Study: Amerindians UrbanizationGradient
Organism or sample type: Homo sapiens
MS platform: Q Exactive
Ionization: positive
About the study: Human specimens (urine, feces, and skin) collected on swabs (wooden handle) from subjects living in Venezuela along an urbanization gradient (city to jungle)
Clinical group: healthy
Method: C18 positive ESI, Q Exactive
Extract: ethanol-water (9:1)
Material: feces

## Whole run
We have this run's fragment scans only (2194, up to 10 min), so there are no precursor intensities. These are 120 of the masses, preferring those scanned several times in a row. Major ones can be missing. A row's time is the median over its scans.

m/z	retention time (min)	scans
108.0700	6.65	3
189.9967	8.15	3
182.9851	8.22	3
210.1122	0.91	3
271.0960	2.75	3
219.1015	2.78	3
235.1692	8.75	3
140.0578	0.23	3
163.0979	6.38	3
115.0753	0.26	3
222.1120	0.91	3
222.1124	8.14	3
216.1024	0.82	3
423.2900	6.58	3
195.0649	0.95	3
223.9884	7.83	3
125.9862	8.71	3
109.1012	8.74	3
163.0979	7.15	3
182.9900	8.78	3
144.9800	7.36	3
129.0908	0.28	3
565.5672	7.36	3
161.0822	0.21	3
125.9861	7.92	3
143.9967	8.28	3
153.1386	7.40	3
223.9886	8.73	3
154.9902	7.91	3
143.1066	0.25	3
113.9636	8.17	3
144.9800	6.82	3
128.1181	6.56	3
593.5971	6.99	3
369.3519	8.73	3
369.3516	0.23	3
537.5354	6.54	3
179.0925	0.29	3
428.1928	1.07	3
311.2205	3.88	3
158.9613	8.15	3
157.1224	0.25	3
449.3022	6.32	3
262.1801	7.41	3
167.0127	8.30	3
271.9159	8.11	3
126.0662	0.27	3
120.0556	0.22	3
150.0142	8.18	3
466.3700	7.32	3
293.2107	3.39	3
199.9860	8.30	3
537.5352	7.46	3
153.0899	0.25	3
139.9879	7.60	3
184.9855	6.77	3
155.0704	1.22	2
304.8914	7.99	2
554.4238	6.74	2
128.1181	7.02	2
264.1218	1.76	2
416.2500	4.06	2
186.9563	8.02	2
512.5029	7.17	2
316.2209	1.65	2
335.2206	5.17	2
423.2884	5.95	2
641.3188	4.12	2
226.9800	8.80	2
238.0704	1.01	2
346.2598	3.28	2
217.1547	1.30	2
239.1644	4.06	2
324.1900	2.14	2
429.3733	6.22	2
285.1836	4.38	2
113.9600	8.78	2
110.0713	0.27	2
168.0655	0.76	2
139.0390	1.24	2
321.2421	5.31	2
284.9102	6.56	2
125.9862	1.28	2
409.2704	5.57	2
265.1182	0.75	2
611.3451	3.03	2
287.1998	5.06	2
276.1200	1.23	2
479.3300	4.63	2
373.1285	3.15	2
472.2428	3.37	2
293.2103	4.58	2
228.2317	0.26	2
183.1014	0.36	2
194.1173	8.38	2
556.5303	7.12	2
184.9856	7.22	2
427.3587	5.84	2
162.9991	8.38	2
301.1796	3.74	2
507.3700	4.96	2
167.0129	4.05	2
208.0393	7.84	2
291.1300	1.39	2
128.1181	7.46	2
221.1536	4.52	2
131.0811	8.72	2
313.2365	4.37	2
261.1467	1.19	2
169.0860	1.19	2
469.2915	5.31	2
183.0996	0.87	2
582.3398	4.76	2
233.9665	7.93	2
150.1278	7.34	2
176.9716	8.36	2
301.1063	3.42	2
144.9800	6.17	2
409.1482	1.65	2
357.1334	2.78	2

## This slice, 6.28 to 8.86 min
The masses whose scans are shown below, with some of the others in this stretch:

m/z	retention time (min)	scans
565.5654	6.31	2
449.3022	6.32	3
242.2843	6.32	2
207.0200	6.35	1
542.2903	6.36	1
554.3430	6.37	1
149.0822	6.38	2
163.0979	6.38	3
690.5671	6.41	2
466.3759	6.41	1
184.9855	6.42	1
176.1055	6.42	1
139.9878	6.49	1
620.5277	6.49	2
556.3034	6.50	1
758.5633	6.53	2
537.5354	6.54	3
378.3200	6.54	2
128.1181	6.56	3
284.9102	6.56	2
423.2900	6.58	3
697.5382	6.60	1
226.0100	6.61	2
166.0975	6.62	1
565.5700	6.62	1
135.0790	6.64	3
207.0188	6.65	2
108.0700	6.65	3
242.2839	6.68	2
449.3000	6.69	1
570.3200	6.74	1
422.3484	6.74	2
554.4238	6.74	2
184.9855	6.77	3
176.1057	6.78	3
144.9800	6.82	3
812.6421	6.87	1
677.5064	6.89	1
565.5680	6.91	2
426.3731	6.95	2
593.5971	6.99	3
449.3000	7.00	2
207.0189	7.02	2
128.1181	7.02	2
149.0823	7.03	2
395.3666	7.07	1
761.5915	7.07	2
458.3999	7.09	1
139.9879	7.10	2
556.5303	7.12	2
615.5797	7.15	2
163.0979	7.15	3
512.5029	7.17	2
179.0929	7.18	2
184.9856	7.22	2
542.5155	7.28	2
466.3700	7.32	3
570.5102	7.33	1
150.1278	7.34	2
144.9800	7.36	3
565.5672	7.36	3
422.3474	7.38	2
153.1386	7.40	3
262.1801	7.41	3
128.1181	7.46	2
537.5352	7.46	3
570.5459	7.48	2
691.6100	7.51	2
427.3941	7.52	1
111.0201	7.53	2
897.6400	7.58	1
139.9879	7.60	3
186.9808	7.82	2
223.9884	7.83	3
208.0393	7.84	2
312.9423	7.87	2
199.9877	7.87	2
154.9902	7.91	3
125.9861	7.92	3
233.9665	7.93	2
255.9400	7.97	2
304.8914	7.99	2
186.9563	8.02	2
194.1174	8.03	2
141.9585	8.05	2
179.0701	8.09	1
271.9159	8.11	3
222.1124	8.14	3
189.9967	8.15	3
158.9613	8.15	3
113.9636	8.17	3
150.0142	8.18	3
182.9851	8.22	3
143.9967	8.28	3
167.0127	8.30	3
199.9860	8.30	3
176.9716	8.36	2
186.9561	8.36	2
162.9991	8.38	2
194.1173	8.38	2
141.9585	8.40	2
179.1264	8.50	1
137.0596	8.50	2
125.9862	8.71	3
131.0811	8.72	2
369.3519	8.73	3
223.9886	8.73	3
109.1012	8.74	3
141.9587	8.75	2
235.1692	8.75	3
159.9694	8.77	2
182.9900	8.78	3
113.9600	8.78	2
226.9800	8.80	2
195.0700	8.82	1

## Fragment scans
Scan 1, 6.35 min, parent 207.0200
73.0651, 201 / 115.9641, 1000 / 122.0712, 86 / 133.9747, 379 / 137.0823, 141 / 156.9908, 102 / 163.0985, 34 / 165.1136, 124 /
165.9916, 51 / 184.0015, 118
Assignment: No annotation.

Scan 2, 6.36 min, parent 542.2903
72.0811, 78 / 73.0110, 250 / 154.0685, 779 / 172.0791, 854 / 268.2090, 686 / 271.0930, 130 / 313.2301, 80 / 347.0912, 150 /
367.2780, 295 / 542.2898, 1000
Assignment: By mass alone: 72.0811 C4H10N+.

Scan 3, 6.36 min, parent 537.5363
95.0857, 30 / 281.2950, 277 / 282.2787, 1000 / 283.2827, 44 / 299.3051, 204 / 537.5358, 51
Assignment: [M+H]+ of C34H68N2O2; probably N-[2-(hexadecanoylamino)ethyl]hexadecanamide, CCCCCCCCCCCCCCCC(=O)NCCNC(=O)CCCCCCCCCCCCCCC or a near isomer. (p = 0.72). Likely class: Fatty Acyls.
Peaks: 281.2950 C18H37N2+; 282.2787 C18H36NO+; 299.3051 C18H39N2O+; 537.5358 precursor

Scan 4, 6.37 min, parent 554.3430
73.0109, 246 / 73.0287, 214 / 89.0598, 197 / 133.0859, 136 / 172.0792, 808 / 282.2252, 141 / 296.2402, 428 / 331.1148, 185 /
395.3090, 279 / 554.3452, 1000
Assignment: By mass alone: 89.0598 C4H9O2+, 73.0287 C3H5O2+. Commonly read as 89.0598 (polyethylene glycol unit), though other structures fit.

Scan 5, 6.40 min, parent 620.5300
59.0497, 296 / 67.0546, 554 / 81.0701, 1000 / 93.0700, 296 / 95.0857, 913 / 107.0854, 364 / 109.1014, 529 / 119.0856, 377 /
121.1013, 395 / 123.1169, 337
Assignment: Ion formula probably C38H70NO5+. (p = 0.53).
Peaks: 59.0497 C3H7O+; 67.0546 C5H7+; 81.0701 C6H9+; 93.0700 C7H9+; 95.0857 C7H11+; 107.0854 C8H11+; 109.1014 C8H13+; 119.0856 C9H11+; 123.1169 C9H15+

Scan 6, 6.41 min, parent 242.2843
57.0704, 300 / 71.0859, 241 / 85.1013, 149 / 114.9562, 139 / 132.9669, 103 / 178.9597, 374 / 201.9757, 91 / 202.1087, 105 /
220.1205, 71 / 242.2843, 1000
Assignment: The ion is C16H36N+.

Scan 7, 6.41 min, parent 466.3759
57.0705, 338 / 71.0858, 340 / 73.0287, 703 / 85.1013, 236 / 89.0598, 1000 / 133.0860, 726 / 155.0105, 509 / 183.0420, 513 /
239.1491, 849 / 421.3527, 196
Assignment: Ion formula probably C24H52NO7+. This scan alone may not settle the call. (p = 0.66).
Ranked candidates for C24H48O7 [M+NH4]+: CCCCCCCCCCCCCC(=O)OCCOCCOCCOCCOCCO: 0.04; CCCCCCCCCCCCCOCCOCCOCCOCCOCCOC=O (in silico): 0.04; CCCCCCCCCCCCOCCOCCOCCOCCOCCOC(C)=O: 0.03; something else: 0.89
Peaks: 57.0705 C4H9+; 71.0858 C5H11+; 73.0287 C3H5O2+; 85.1013 C6H13+; 239.1491 C10H23O6+; 421.3527 C23H49O6+ (loss of CH3NO)

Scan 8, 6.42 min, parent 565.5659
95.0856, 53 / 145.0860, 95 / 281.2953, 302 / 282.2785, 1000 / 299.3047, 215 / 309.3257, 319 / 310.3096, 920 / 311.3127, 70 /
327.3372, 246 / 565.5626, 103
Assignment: [M+H]+ of C36H72N2O2; probably N-[2-(hexadecanoylamino)ethyl]octadecanamide, CCCCCCCCCCCCCCCCCC(=O)NCCNC(=O)CCCCCCCCCCCCCCC or a near isomer. (p = 0.73).
Peaks: 95.0856 C7H11+; 281.2953 C18H37N2+; 282.2785 C18H36NO+; 299.3047 C18H39N2O+; 309.3257 C20H41N2+; 310.3096 C20H40NO+; 327.3372 C20H43N2O+; 565.5626 precursor

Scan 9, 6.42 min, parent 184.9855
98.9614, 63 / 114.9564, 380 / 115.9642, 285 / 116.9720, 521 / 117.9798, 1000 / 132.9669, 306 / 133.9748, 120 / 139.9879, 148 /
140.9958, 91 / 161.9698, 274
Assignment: Reads as inorganic or metal-containing ion. (p = 0.80)

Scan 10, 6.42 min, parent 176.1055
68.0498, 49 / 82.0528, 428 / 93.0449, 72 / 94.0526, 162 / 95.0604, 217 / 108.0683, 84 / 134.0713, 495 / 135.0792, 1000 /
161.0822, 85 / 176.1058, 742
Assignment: Not annotated.

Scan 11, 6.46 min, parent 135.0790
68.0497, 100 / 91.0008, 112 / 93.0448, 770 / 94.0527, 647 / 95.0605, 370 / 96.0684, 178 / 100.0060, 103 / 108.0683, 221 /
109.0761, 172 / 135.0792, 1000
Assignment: Losses from the precursor: HCN to 108.0683. By mass alone: 95.0605 C5H7N2+, 93.0448 C5H5N2+, 68.0497 C4H6N+.

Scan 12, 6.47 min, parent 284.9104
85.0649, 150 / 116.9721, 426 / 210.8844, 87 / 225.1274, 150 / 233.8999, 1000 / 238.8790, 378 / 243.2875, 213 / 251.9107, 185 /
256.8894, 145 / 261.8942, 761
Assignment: Reads as inorganic or metal-containing ion. (p = 0.80)

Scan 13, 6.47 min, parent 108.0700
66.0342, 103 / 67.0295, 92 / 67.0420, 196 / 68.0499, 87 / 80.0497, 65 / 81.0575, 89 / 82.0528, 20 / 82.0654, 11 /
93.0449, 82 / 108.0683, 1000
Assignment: By mass alone: 93.0449 C5H5N2+, 80.0497 C5H6N+, 68.0499 C4H6N+, 67.0295 C3H3N2+, 66.0342 C4H4N+.

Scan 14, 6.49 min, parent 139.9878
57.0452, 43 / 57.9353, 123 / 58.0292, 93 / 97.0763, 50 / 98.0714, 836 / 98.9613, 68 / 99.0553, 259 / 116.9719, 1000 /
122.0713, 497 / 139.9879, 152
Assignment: No confident match or formula.

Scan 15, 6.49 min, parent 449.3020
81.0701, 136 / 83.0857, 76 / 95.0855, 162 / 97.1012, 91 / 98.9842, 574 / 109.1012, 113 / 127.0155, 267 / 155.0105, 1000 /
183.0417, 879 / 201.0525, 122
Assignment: Tentatively the lipid LPA O-20:2 (C23H45O6P, [M+H]+). (p = 0.66).
Peaks: 81.0701 C6H9+; 83.0857 C6H11+; 95.0855 C7H11+; 97.1012 C7H13+; 98.9842 H4O4P+; 109.1012 C8H13+; 127.0155 C2H8O4P+; 155.0105 C3H8O5P+; 183.0417 C5H12O5P+; 201.0525 C5H14O6P+

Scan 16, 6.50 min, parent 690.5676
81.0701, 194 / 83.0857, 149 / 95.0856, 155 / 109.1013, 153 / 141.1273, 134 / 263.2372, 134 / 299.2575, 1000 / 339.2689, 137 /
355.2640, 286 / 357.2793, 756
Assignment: Likely formula C42H72O6 ([M+NH4]+, ion C42H76NO6+). (p = 0.75).
Peaks: 81.0701 C6H9+; 83.0857 C6H11+; 95.0856 C7H11+; 109.1013 C8H13+; 141.1273 C9H17O+; 263.2372 C18H31O+; 299.2575 C18H35O3+; 339.2689 C24H35O+; 355.2640 C24H35O2+; 357.2793 C24H37O2+

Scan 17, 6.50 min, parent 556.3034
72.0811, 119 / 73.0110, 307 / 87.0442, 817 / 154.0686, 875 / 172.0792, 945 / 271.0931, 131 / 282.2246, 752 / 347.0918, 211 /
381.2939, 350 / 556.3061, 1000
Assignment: By mass alone: 87.0442 C4H7O2+, 72.0811 C4H10N+.

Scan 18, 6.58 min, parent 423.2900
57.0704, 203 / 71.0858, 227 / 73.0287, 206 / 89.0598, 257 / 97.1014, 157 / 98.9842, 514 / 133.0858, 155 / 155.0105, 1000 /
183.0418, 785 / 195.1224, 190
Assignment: Likely the lipid LPA O-18:1 (C21H43O6P, [M+H]+). (p = 0.73).
Peaks: 57.0704 C4H9+; 71.0858 C5H11+; 73.0287 C3H5O2+; 97.1014 C7H13+; 98.9842 H4O4P+; 155.0105 C3H8O5P+; 183.0418 C5H12O5P+

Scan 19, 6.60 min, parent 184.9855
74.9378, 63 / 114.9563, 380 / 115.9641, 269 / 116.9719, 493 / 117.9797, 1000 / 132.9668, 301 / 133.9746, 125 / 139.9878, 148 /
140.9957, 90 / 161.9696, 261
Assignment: Reads as inorganic or metal-containing ion. (p = 0.80)

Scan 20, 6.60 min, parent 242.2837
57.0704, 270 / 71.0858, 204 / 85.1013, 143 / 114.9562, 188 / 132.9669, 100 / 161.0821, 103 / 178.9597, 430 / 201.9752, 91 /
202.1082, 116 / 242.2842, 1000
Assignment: The ion is C16H36N+. Possibly formed in the source.

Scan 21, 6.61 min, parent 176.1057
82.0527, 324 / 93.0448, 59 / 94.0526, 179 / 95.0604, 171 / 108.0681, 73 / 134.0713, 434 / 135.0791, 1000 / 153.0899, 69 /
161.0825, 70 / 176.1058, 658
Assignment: No confident match or formula.

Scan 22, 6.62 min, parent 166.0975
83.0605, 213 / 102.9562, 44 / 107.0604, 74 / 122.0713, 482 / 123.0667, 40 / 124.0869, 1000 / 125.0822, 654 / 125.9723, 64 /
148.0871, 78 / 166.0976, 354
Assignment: Likely formula C8H11N3O ([M+H]+, ion C8H12N3O+). (p = 0.87).
Ranked candidates for C8H11N3O [M+H]+: N-[(2-methylpyrimidin-4-yl)methyl]acetamide, CC(=O)NCc1ccnc(C)n1: 0.05; CC(=O)Cc1cnc(C)nc1N (in silico): 0.05; Cc1ncc(CCC=O)c(N)n1 (in silico): 0.03; something else: 0.87
Peaks: 83.0605 C4H7N2+ (loss of C4H5NO); 107.0604 C6H7N2+ (loss of C2H5NO); 122.0713 C6H8N3+ (loss of C2H4O); 124.0869 C6H10N3+ (loss of C2H2O); 148.0871 C8H10N3+ (loss of H2O); 166.0976 precursor

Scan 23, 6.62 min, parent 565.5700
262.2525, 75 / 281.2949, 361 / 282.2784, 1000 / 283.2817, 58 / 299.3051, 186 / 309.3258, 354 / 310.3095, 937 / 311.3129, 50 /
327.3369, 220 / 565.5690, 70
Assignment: [M+H]+ of C36H72N2O2; probably N-[2-(hexadecanoylamino)ethyl]octadecanamide, CCCCCCCCCCCCCCCCCC(=O)NCCNC(=O)CCCCCCCCCCCCCCC or a near isomer. (p = 0.73). Likely class: Fatty Acyls.
Peaks: 262.2525 C18H32N+; 281.2949 C18H37N2+; 282.2784 C18H36NO+; 299.3051 C18H39N2O+; 309.3258 C20H41N2+; 310.3095 C20H40NO+; 327.3369 C20H43N2O+; 565.5690 precursor

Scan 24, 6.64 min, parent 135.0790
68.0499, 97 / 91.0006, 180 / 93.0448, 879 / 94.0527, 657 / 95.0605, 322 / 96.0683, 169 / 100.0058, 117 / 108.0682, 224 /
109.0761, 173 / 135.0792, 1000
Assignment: Losses from the precursor: HCN to 108.0682. By mass alone: 95.0605 C5H7N2+, 93.0448 C5H5N2+, 68.0499 C4H6N+.

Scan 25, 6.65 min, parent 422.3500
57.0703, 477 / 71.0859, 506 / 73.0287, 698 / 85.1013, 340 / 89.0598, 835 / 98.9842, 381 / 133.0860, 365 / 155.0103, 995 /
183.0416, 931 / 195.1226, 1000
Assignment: Likely formula C22H44O6 ([M+NH4]+, ion C22H48NO6+). (p = 0.89). Likely class: Carboxylic acids and derivatives.
Ranked candidates for C22H44O6 [M+NH4]+: CCCCCCCCCCCCCOCCOCCOCCOCCOC=O (in silico): 0.20; something else: 0.80
Peaks: 57.0703 C4H9+; 71.0859 C5H11+; 73.0287 C3H5O2+; 85.1013 C6H13+; 195.1226 C8H19O5+

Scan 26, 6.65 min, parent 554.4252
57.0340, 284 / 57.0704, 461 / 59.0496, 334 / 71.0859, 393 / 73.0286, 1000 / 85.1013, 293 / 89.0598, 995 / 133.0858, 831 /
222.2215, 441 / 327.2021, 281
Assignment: The ion is C28H60NO9+. This scan alone may not settle the call. (p = 0.94).
Peaks: 57.0340 C3H5O+; 57.0704 C4H9+; 59.0496 C3H7O+; 71.0859 C5H11+; 73.0286 C3H5O2+; 85.1013 C6H13+; 89.0598 C4H9O2+; 133.0858 C6H13O3+; 222.2215 C15H28N+; 327.2021 C14H31O8+

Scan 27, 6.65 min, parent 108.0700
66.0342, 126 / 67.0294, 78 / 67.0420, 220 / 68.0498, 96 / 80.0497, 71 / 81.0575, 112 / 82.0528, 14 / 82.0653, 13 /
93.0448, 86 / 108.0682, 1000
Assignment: By mass alone: 93.0448 C5H5N2+, 80.0497 C5H6N+, 68.0498 C4H6N+, 67.0294 C3H3N2+, 66.0342 C4H4N+.

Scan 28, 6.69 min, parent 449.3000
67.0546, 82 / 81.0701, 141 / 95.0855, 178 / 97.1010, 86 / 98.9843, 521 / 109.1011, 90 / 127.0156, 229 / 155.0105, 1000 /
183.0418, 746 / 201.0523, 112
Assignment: Tentatively the lipid LPA O-20:2 (C23H45O6P, [M+H]+). (p = 0.66).
Peaks: 67.0546 C5H7+; 81.0701 C6H9+; 95.0855 C7H11+; 97.1010 C7H13+; 98.9843 H4O4P+; 109.1011 C8H13+; 127.0156 C2H8O4P+; 155.0105 C3H8O5P+; 183.0418 C5H12O5P+; 201.0523 C5H14O6P+

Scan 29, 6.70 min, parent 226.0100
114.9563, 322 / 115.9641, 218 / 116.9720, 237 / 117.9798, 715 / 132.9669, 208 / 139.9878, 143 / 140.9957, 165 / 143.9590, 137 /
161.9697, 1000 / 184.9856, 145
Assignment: Reads as inorganic or metal-containing ion. (p = 0.80)

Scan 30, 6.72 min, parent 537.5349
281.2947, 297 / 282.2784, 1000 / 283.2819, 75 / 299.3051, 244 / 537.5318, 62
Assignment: [M+H]+ of C34H68N2O2; a weak lead is N-[2-(hexadecanoylamino)ethyl]hexadecanamide, CCCCCCCCCCCCCCCC(=O)NCCNC(=O)CCCCCCCCCCCCCCC or something close to it. (p = 0.68).
Peaks: 281.2947 C18H37N2+; 282.2784 C18H36NO+; 299.3051 C18H39N2O+; 537.5318 precursor

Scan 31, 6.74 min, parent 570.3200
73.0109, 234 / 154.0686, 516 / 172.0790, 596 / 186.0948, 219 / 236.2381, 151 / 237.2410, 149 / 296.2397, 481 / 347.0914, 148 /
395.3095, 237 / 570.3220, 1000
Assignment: No annotation.

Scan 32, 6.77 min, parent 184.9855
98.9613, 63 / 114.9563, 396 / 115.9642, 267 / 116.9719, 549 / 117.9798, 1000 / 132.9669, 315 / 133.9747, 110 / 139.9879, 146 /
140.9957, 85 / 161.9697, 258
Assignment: Reads as inorganic or metal-containing ion. (p = 0.80)

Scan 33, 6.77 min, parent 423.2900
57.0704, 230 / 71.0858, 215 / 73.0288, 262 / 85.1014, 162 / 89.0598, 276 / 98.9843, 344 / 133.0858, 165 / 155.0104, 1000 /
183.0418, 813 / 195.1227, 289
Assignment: By mass alone: 89.0598 C4H9O2+, 85.1014 C6H13+, 73.0288 C3H5O2+, 71.0858 C5H11+, 57.0704 C4H9+. Commonly read as 89.0598 (polyethylene glycol unit), though other structures fit.

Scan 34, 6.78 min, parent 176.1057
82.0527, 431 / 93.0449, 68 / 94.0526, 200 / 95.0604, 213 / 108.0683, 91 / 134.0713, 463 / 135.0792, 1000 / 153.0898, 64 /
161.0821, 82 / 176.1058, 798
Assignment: Ion formula probably C11H14NO+. This spectrum alone may not be enough to confirm it.

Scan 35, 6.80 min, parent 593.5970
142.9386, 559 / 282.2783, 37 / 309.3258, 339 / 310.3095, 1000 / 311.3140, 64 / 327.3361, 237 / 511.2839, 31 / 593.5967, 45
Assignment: [M+H]+ of C38H76N2O2; probably CCCCCCCCCCCCCCCCCC(=O)NCCNC(=O)CCCCCCCCCCCCCCCCC or a near isomer. (p = 0.74).
Peaks: 309.3258 C20H41N2+; 310.3095 C20H40NO+; 327.3361 C20H43N2O+; 593.5967 precursor

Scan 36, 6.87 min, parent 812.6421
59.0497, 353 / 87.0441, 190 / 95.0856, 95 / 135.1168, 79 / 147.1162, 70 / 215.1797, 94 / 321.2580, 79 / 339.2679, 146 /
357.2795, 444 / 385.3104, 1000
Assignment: By mass alone: 147.1162 C11H15+, 135.1168 C10H15+, 95.0856 C7H11+, 87.0441 C4H7O2+, 59.0497 C3H7O+.

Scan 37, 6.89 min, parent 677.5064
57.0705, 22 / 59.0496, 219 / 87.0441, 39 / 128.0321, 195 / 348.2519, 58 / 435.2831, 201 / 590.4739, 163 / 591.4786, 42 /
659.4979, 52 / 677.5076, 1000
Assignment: Likely formula C37H70N2O7 ([M+Na]+, ion C37H70N2NaO7+). (p = 0.96). Likely class: Carboxylic acids and derivatives.
Ranked candidates for C37H70N2O7 [M+Na]+: CC(C)CCCCCCCCCCCC(=O)OC(CCCCCCCCCCCC(C)C)CC(=O)NCC(=O)NC(CO)C(=O)O: 0.44; NAGlySer 15:0/17:0, CCCCCCCCCCCCCCC(=O)OC(CCCCCCCC)CCCCCCCC(=O)NCC(=O)NC(CO)C(=O)O: 0.16; CCCC(C)CCCCCCCCCC(CC(=O)NCC(=O)NC(CO)C(=O)O)OC(=O)CCCCCCCCCCCC(C)C: 0.05; something else: 0.35
Peaks: 57.0705 C4H9+; 59.0496 C3H7O+; 87.0441 C4H7O2+; 128.0321 C3H7NNaO3+; 435.2831 C22H40N2NaO5+; 590.4739 C34H65NNaO5+ (loss of C3H5NO2); 659.4979 C37H68N2NaO6+ (loss of H2O); 677.5076 precursor

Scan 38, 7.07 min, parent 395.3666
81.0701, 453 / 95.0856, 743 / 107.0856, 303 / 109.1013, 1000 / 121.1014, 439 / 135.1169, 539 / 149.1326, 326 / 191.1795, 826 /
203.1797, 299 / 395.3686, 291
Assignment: The ion is C29H47+. (p = 0.99). Likely class: Steroids and steroid derivatives.
Peaks: 81.0701 C6H9+; 95.0856 C7H11+; 107.0856 C8H11+; 109.1013 C8H13+; 135.1169 C10H15+; 149.1326 C11H17+; 191.1795 C14H23+; 203.1797 C15H23+; 395.3686 precursor

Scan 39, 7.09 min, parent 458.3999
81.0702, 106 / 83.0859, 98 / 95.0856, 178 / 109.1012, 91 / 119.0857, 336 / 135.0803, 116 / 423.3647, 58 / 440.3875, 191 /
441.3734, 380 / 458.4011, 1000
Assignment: The ion is C30H52NO2+. (p = 0.98).
Peaks: 81.0702 C6H9+; 83.0859 C6H11+; 95.0856 C7H11+; 109.1012 C8H13+; 119.0857 C9H11+; 135.0803 C9H11O+; 423.3647 C30H47O+ (loss of H2O + NH3); 440.3875 C30H50NO+ (loss of H2O); 441.3734 C30H49O2+ (loss of NH3); 458.4011 precursor

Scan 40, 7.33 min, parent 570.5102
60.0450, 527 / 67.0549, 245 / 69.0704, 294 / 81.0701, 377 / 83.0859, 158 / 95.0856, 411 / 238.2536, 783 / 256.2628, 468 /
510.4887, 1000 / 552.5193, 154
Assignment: Likely formula C34H67NO5 ([M+H]+, ion C34H68NO5+). (p = 0.97).
Peaks: 60.0450 C2H6NO+; 67.0549 C5H7+; 69.0704 C5H9+; 81.0701 C6H9+; 83.0859 C6H11+; 95.0856 C7H11+; 238.2536 C16H32N+; 256.2628 C16H34NO+; 510.4887 C32H64NO3+ (loss of C2H4O2)

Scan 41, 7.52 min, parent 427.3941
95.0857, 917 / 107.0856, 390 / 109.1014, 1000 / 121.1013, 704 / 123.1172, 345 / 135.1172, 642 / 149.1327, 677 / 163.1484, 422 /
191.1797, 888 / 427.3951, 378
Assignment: Likely formula C30H50O ([M+H]+, ion C30H51O+). (p = 0.95). Likely class: Prenol lipids.
Ranked candidates for C30H50O [M+H]+: Friedelin, CC1C(=O)CCC2C1(C)CCC1C2(C)CCC2(C)C3CC(C)(C)CCC3(C)CCC12C: 0.43; Germanicol, CC1(C)C=C2C3CCC4C5(C)CCC(O)C(C)(C)C5CCC4(C)C3(C)CCC2(C)CC1: 0.08; CC1C(=O)CCC2C1(C)CCC1(C)C3(C)CCC4(C)CCC(C)(C)CC4C3CCC21C: 0.05; CC1CC(C)(C)CC2C1CCC1(C)C3CCC4(C)C(C)C(=O)CCC4C3(C)CCC21C: 0.03; something else: 0.41
Peaks: 95.0857 C7H11+; 107.0856 C8H11+; 109.1014 C8H13+; 123.1172 C9H15+; 135.1172 C10H15+; 149.1327 C11H17+; 163.1484 C12H19+; 191.1797 C14H23+; 427.3951 precursor

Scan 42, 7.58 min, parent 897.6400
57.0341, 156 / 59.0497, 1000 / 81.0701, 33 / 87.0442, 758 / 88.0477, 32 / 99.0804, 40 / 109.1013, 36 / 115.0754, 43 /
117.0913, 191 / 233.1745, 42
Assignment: By mass alone: 117.0913 C6H13O2+, 87.0442 C4H7O2+, 59.0497 C3H7O+, 57.0341 C3H5O+.

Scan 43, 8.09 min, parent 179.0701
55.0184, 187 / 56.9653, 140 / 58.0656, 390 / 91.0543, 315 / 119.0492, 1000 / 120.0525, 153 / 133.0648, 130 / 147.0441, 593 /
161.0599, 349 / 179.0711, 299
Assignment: The ion is C10H11O3+. (p = 1.00).
Peaks: 55.0184 C3H3O+; 91.0543 C7H7+ (loss of C3H4O3); 119.0492 C8H7O+ (loss of C2H4O2); 133.0648 C9H9O+ (loss of CH2O2); 147.0441 C9H7O2+ (loss of CH4O); 161.0599 C10H9O2+ (loss of H2O); 179.0711 precursor

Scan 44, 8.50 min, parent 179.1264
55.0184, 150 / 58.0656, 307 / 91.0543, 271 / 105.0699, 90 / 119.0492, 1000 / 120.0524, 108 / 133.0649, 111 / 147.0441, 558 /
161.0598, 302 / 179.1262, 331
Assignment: The ion is C11H16NO+. What was isolated is the M+1 isotope of that ion. (p = 0.97)

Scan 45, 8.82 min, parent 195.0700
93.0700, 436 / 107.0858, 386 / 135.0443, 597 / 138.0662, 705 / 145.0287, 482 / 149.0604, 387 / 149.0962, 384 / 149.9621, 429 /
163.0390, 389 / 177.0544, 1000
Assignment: By mass alone: 107.0858 C8H11+, 93.0700 C7H9+.

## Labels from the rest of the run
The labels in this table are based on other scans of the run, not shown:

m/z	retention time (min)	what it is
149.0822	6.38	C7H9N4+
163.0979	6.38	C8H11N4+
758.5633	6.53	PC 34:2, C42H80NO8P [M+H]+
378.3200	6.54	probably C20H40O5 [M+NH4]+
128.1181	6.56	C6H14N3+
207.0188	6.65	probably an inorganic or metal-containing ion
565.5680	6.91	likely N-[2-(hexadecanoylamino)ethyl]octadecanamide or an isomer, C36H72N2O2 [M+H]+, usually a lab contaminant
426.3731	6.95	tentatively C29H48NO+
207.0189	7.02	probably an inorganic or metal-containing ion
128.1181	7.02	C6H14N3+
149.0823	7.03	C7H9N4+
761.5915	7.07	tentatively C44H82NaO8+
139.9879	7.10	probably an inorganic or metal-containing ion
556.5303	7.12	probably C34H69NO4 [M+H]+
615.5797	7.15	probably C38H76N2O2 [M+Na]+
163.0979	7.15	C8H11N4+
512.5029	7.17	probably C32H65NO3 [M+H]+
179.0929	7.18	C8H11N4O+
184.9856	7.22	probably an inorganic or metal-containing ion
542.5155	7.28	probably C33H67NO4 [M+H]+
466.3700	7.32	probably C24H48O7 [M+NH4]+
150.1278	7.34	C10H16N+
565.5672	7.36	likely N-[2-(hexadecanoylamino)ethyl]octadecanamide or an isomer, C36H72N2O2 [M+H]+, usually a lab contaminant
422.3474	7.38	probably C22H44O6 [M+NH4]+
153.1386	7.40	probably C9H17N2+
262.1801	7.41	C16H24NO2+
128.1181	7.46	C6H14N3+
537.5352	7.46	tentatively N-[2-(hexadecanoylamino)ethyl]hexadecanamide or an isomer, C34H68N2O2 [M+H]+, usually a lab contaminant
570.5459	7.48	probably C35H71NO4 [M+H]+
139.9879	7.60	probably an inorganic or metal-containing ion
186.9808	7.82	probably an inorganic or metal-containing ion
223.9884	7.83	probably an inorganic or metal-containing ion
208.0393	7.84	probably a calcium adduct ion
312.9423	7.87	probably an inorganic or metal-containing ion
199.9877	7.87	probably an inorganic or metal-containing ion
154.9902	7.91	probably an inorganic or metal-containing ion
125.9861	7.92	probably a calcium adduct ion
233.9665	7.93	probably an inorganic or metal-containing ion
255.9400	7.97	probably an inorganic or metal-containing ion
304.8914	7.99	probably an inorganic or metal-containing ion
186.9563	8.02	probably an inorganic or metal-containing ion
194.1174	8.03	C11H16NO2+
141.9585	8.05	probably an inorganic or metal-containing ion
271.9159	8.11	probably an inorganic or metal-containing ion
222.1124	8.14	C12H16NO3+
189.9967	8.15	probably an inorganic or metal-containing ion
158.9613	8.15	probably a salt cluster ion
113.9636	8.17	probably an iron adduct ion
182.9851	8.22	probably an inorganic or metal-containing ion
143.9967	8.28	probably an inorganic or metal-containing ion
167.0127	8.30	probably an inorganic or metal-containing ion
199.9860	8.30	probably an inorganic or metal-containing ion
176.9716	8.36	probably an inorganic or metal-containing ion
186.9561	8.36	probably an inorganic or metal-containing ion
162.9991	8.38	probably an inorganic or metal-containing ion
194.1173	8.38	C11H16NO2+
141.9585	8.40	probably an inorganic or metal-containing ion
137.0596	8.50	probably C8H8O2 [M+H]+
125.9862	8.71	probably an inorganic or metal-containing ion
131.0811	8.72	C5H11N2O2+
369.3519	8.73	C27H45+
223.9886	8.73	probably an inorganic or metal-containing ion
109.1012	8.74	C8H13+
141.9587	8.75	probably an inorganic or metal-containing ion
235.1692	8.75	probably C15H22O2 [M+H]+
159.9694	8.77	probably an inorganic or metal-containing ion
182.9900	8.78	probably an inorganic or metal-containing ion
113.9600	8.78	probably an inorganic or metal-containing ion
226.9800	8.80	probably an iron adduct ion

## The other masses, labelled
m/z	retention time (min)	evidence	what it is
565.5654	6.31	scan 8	likely N-[2-(hexadecanoylamino)ethyl]octadecanamide or an isomer, C36H72N2O2 [M+H]+, usually a lab contaminant
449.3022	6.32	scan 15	tentatively LPA O-20:2, C23H45O6P [M+H]+
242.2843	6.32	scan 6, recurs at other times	probably C16H36N+ (perhaps background, or a peak's tail)
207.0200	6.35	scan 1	unlabelled
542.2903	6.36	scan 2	unlabelled
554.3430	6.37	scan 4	unlabelled
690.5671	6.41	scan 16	probably C42H72O6 [M+NH4]+
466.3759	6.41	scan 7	tentatively C24H52NO7+
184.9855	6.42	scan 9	probably an inorganic or metal-containing ion
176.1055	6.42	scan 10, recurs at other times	unlabelled (perhaps background, or a peak's tail)
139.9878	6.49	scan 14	unlabelled
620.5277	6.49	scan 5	tentatively C38H70NO5+
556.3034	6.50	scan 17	unlabelled
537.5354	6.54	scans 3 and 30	likely N-[2-(hexadecanoylamino)ethyl]hexadecanamide or an isomer, C34H68N2O2 [M+H]+, usually a lab contaminant
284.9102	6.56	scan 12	probably an inorganic or metal-containing ion
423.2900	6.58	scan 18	likely LPA O-18:1, C21H43O6P [M+H]+
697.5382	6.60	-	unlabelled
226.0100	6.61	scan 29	probably an inorganic or metal-containing ion
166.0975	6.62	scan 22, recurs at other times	probably C8H11N3O [M+H]+ (perhaps background, or a peak's tail)
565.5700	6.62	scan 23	likely N-[2-(hexadecanoylamino)ethyl]octadecanamide or an isomer, C36H72N2O2 [M+H]+, usually a lab contaminant
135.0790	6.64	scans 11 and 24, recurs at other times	unlabelled (perhaps background, or a peak's tail)
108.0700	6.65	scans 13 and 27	unlabelled
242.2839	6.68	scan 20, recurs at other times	probably C16H36N+ (perhaps background, or a peak's tail)
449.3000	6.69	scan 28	tentatively LPA O-20:2, C23H45O6P [M+H]+
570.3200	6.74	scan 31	unlabelled
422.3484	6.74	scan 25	probably C22H44O6 [M+NH4]+
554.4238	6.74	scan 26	probably C28H60NO9+
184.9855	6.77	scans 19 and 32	probably an inorganic or metal-containing ion
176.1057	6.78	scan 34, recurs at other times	tentatively C11H14NO+ (perhaps background, or a peak's tail)
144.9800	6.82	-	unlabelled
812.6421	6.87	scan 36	unlabelled
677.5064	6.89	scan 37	probably C37H70N2O7 [M+Na]+
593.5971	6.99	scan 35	likely CCCCCCCCCCCCCCCCCC(=O)NCCNC(=O)CCCCCCCCCCCCCCCCC or an isomer, C38H76N2O2 [M+H]+, usually a lab contaminant
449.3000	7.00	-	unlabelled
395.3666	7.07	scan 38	C29H47+
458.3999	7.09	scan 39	C30H52NO2+
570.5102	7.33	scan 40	probably C34H67NO5 [M+H]+
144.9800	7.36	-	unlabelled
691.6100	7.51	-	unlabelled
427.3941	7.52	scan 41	probably C30H50O [M+H]+
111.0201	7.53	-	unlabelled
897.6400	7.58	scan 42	unlabelled
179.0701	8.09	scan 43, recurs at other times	C10H11O3+ (perhaps background, or a peak's tail)
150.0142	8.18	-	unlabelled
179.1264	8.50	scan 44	perhaps an isotope peak of C11H16NO+
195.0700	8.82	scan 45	unlabelled